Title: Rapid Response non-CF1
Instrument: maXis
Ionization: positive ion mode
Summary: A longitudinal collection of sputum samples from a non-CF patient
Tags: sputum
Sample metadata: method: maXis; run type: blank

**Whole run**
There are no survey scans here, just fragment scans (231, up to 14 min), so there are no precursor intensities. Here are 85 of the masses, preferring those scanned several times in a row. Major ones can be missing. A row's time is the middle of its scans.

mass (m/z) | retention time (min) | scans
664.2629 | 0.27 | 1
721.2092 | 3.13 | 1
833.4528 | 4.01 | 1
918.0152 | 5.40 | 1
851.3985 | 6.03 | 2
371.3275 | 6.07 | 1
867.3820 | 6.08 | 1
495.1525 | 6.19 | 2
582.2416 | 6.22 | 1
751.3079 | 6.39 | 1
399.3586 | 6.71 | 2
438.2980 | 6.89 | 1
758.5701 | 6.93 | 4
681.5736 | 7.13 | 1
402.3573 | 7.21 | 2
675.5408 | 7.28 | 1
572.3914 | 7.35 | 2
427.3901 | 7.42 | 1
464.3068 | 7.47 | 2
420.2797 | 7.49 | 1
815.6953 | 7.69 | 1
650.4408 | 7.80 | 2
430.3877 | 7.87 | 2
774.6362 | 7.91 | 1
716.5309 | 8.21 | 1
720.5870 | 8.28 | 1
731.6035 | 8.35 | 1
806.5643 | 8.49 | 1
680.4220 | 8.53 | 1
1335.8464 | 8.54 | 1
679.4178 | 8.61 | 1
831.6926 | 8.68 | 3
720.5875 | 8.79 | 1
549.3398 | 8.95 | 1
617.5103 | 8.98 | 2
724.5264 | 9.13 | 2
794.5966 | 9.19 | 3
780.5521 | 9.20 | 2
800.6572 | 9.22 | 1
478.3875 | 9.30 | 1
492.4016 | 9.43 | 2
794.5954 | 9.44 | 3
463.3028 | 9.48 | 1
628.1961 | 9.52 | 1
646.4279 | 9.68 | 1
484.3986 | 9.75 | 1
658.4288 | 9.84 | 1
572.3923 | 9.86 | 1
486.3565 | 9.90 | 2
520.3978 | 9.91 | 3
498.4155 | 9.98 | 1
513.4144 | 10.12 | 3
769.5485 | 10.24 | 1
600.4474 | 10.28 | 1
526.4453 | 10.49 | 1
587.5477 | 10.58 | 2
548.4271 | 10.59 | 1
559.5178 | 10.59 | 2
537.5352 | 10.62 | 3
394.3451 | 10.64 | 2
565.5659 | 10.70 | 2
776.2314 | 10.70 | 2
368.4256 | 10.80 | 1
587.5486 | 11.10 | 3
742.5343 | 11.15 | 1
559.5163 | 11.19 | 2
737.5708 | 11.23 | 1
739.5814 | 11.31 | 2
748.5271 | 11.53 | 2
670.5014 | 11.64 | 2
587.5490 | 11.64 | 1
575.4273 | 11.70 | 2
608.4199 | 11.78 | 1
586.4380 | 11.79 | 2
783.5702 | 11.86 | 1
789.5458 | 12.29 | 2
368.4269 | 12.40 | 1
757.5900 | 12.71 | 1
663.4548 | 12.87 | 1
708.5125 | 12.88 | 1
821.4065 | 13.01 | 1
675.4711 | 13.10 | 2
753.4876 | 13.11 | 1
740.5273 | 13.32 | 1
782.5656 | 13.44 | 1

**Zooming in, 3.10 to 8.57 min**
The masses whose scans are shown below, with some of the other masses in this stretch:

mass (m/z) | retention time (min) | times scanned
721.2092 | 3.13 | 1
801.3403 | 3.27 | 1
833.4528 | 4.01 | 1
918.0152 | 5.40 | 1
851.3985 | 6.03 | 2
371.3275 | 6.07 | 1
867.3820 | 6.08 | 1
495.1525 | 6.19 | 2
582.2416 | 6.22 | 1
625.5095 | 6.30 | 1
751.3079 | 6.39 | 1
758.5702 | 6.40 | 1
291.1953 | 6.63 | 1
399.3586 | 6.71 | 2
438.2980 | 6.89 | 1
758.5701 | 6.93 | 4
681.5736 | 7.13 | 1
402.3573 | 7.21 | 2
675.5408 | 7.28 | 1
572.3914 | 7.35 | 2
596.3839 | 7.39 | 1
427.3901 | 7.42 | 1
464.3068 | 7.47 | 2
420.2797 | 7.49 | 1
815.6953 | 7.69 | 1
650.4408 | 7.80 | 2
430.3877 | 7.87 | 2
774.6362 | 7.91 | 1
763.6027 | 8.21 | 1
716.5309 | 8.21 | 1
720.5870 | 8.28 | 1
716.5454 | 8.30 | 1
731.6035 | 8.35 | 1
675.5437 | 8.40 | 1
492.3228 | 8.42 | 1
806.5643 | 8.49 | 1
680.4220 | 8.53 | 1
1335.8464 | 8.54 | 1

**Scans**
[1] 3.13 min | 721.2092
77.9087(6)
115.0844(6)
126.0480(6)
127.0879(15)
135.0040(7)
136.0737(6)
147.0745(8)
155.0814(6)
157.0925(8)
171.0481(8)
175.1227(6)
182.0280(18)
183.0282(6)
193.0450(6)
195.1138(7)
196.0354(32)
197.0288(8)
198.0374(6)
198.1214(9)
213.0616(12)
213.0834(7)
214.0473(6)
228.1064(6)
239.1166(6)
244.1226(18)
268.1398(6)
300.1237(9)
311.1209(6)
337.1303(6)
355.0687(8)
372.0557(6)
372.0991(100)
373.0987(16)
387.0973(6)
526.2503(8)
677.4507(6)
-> Tentative composition C32H38N6NaO8S2+. This ion alone may not settle the call.
Peak formulas, by exact mass:
  244.1226 C9H18N5OS+
  198.1214 C7H17N3NaO2+
  175.1227 C11H15N2+
  155.0814 C7H11N2O2+
  136.0737 C6H11NNaO+

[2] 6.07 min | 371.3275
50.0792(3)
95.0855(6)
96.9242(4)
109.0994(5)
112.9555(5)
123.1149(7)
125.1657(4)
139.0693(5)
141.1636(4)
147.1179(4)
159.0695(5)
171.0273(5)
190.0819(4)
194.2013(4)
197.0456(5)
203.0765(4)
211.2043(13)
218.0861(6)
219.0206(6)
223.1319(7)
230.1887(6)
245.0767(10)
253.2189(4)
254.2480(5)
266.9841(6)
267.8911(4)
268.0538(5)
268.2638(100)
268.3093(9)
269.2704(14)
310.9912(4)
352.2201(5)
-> Ion formula C21H43N2O3+; adduct and structure open.
Peak formulas, by exact mass:
  268.2638 C17H34NO+ loss of C4H9NO2
  254.2480 C16H32NO+ loss of C5H11NO2
  211.2043 C14H27O+ loss of C7H16N2O2
  141.1636 C10H21+
  95.0855 C7H11+

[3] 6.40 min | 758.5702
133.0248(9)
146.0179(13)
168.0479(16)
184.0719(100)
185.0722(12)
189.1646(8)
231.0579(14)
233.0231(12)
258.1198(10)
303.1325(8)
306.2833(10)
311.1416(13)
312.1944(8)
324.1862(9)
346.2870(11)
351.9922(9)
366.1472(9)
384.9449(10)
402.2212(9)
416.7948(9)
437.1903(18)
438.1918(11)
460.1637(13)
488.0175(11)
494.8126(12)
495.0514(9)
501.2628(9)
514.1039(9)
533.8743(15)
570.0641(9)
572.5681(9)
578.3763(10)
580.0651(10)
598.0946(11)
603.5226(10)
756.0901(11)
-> C42H81NO8P+; most likely C42H80NO8P as [M+H]+. No structure assigned.

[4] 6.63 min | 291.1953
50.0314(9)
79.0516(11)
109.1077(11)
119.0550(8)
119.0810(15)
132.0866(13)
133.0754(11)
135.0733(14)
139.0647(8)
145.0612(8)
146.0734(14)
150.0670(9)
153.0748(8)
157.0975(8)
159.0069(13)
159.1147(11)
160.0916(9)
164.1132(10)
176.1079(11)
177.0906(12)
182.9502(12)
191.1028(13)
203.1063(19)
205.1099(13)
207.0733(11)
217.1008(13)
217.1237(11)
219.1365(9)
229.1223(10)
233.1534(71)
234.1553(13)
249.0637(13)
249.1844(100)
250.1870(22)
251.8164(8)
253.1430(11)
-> Tentative composition C18H27O3+.

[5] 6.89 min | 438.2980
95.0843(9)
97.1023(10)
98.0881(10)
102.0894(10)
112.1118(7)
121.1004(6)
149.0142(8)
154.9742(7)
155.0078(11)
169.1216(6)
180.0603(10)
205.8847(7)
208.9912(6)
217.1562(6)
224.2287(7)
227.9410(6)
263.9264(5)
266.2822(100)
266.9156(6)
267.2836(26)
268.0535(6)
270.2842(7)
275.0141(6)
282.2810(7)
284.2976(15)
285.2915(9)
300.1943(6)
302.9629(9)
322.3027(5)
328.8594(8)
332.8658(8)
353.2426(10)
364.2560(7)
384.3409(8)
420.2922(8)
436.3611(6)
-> Tentative composition C21H45NO6P+.
Peak formulas, by exact mass:
  353.2426 C17H38O5P+ loss of C4H7NO
  300.1943 C12H31NO5P+ loss of C9H14O
  266.2822 C18H36N+ loss of C3H9O6P
  169.1216 C10H17O2+
  154.9742 C2H4O6P+
  121.1004 C9H13+
  112.1118 C7H14N+

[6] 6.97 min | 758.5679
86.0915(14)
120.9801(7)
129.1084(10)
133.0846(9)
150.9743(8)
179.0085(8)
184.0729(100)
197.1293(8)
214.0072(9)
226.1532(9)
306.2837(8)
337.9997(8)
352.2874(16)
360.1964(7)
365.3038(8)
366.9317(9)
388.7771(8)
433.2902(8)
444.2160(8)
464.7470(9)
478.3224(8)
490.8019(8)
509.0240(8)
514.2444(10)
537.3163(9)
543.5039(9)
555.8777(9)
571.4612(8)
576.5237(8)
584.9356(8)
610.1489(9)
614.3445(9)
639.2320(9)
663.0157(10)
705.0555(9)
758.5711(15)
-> C42H81NO8P+; most likely C42H80NO8P as [M+H]+. No structure assigned. Class: Glycerophospholipids.
Peak formulas, by exact mass:
  758.5711 precursor
  365.3038 C23H41O3+
  197.1293 C8H22O3P+

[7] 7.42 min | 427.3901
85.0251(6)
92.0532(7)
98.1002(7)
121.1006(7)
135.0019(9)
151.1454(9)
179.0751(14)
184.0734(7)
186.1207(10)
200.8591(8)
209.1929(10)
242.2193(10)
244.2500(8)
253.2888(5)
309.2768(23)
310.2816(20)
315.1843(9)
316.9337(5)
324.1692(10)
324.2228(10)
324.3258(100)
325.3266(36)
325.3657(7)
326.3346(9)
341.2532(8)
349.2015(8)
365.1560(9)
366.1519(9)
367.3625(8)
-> Ion formula C25H51N2O3+; adduct and structure open. A better scan would help confirm this.
Chance of each structure for C25H50N2O3 [M+H]+:
  carboxymethyl-dimethyl-[3-(octadecanoylamino)propyl]azanium, CCCCCCCCCCCCCCCCCC(=O)NCCC[N+](C)(C)CC(=O)[O-] (0.35)
  CC(C)CCCCCCCCCCCCCCC(=O)NCCC[N+](C)(C)CC(=O)[O-] (0.08)
  other (0.57)
Peak formulas, by exact mass:
  324.3258 C21H42NO+ loss of C4H9NO2
  309.2768 C20H37O2+ loss of C5H14N2O
  253.2888 C18H37+ loss of C7H14N2O3
  121.1006 C9H13+

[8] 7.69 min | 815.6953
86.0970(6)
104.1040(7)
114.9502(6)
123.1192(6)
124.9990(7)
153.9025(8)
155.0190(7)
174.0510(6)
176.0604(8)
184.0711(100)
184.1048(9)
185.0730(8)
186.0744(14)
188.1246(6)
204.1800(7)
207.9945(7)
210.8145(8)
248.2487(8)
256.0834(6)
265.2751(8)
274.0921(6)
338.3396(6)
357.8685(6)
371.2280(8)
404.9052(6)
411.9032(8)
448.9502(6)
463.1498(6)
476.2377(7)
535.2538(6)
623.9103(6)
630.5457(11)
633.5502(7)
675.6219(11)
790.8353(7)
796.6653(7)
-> Tentative composition C47H96N2O6P+. Some main peaks are unassigned, so the spectrum may be mixed.

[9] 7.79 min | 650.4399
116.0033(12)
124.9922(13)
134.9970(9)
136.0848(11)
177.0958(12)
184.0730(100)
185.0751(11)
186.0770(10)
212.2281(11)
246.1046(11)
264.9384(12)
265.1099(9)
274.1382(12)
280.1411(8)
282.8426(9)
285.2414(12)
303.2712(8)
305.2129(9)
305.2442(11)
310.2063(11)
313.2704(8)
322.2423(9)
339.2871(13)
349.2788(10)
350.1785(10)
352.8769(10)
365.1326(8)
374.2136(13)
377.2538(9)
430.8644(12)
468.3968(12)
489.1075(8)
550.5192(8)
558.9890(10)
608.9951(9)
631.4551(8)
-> Tentative composition C33H65NO9P+. A better scan would help confirm this.

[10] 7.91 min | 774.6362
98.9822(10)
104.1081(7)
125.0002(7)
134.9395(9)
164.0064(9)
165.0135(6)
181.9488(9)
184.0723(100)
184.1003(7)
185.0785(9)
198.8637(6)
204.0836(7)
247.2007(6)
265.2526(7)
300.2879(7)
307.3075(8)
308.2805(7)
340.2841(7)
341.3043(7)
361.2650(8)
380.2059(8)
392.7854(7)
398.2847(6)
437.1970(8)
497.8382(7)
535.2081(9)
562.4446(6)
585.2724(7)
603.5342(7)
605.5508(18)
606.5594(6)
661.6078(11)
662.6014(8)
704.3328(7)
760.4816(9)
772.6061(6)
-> C44H89NO7P+; most likely C44H88NO7P as [M+H]+. No structure assigned. Class: Glycerophospholipids.
Peak formulas, by exact mass:
  605.5508 C39H73O4+
  341.3043 C21H41O3+
  340.2841 C20H38NO3+
  300.2879 C18H38NO2+
  265.2526 C18H33O+
  125.0002 C2H6O4P+

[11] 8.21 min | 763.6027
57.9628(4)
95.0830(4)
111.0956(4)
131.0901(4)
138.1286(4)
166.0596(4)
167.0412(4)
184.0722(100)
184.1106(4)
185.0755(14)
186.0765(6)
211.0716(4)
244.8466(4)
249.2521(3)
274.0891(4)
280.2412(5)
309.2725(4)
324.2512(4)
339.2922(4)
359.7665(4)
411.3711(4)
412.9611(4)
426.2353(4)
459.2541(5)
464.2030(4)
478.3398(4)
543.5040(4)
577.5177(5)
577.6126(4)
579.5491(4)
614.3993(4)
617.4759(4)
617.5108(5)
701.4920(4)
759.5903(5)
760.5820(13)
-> A weak lead: PC 33:1, C41H80NO8P, [M+NH4]+.
Peak formulas, by exact mass:
  184.1106 C6H19NO3P+

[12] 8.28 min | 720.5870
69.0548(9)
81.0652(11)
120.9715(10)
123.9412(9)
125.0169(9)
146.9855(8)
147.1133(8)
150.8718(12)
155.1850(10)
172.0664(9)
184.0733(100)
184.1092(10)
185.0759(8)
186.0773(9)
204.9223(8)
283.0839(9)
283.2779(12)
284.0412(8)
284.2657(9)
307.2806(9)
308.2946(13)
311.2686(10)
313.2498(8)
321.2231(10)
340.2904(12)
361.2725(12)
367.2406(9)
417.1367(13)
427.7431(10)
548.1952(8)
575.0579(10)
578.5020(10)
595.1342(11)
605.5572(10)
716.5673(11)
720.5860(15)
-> A weak lead: PC O-32:0, C40H83NO7P, [M]+.
Peak formulas, by exact mass:
  720.5860 precursor
  361.2725 C23H37O3+
  308.2946 C20H38NO+
  184.1092 C6H19NO3P+

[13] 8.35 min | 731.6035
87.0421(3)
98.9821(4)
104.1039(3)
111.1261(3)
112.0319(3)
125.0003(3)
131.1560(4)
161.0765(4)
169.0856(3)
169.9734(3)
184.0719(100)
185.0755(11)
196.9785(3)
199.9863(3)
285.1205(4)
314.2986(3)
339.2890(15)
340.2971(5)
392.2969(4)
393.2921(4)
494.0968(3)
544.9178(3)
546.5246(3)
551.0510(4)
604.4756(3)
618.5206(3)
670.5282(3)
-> Ion formula C41H84N2O6P+; adduct and structure open. Class: Sphingolipids.
Peak formulas, by exact mass:
  339.2890 C21H39O3+

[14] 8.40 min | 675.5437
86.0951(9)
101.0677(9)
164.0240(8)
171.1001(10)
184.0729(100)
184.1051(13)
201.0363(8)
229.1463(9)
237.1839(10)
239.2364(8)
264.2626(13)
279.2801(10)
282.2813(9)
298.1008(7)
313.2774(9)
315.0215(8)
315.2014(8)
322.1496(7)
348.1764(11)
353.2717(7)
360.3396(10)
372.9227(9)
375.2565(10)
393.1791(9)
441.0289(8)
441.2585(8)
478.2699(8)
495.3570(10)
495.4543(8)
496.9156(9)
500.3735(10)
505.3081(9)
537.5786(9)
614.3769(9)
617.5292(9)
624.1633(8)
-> C37H76N2O6P+; most likely C37H75N2O6P as [M+H]+. No structure assigned.
Peak formulas, by exact mass:
  617.5292 C36H74O5P+ loss of CH2N2O
  495.3570 C24H52N2O6P+ loss of C13H24
  279.2801 C18H35N2+
  239.2364 C16H31O+
  237.1839 C15H25O2+

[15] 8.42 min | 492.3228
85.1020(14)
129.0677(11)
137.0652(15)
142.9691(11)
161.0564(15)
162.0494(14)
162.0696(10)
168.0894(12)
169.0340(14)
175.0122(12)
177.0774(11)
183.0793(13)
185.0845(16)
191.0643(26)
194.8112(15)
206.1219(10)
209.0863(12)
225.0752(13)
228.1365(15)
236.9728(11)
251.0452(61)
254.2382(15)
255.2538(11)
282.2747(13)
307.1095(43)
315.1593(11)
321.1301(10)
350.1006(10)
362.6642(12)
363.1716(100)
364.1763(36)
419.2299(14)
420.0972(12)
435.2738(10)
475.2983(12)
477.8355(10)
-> Tentative composition C28H47NO4P+. This ion alone may not settle the call.

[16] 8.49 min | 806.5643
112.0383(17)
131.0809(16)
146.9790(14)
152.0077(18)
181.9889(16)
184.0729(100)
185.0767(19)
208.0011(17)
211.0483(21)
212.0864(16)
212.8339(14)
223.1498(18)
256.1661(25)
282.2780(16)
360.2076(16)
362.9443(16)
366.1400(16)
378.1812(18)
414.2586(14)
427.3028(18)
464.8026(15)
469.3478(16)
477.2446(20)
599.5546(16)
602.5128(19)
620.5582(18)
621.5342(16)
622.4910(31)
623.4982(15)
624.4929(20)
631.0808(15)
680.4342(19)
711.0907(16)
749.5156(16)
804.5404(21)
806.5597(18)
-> Tentative composition C46H81NO8P+.
Peak formulas, by exact mass:
  806.5597 precursor
  623.4982 C34H72O7P+ loss of C12H9NO
  621.5342 C39H74O3P+ loss of C7H7NO5
  620.5582 C39H74NO4+ loss of C7H7O4P
  602.5128 C38H68NO4+
  414.2586 C18H41NO7P+
  378.1812 C20H29NO4P+
  282.2780 C18H36NO+
  256.1661 C10H27NO4P+
  211.0483 C9H9NO5+•
  208.0011 C5H7NO6P+
  112.0383 C5H6NO2+

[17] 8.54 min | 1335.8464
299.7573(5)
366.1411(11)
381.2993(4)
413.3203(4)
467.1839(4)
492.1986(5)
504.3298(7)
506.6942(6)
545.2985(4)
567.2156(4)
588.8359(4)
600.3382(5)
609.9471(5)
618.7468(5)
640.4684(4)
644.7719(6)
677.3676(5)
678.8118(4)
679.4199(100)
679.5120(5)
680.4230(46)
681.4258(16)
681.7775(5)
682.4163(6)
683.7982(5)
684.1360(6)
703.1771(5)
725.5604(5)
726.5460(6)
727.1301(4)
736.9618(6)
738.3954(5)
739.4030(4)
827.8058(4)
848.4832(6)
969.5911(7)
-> Tentative composition C78H120NaO16+. This ion alone may not settle the call. Some main peaks are unassigned, so the spectrum may be mixed.

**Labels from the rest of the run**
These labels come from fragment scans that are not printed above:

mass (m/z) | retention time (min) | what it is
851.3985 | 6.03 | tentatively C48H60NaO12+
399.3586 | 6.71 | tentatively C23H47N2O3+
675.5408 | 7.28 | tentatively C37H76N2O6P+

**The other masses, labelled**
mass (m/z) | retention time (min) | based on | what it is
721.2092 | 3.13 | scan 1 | tentatively C32H38N6NaO8S2+
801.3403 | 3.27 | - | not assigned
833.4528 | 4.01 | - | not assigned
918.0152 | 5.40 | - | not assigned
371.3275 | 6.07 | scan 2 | C21H43N2O3+
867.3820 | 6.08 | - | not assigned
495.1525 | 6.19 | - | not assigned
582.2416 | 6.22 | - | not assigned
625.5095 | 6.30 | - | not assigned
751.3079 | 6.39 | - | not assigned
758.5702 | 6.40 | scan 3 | probably C42H80NO8P [M+H]+
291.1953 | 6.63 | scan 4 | tentatively C18H27O3+
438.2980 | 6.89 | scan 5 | tentatively C21H45NO6P+
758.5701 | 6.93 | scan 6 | probably C42H80NO8P [M+H]+
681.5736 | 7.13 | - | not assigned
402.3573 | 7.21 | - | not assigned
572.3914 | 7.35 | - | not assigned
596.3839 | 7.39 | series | likely an ethoxylated polymer, in a series 44.026 Da apart in neutral mass
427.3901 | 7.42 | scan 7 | probably C25H51N2O3+
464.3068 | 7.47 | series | likely an ethoxylated polymer, in a series 44.026 Da apart in neutral mass
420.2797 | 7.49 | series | likely an ethoxylated polymer, in a series 44.026 Da apart in neutral mass
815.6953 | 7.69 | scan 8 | tentatively C47H96N2O6P+ (the spectrum may be mixed)
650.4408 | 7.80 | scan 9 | tentatively C33H65NO9P+
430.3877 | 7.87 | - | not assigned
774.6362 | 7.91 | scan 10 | probably C44H88NO7P [M+H]+
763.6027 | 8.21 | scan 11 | tentatively PC 33:1, C41H80NO8P [M+NH4]+
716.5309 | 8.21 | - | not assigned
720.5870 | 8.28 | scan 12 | tentatively PC O-32:0, C40H83NO7P [M]+
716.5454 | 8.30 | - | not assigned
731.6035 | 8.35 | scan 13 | C41H84N2O6P+
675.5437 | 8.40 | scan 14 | probably C37H75N2O6P [M+H]+
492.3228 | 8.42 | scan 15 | tentatively C28H47NO4P+
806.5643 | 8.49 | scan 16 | tentatively C46H81NO8P+
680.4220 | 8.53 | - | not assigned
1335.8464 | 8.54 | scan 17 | tentatively C78H120NaO16+ (the spectrum may be mixed)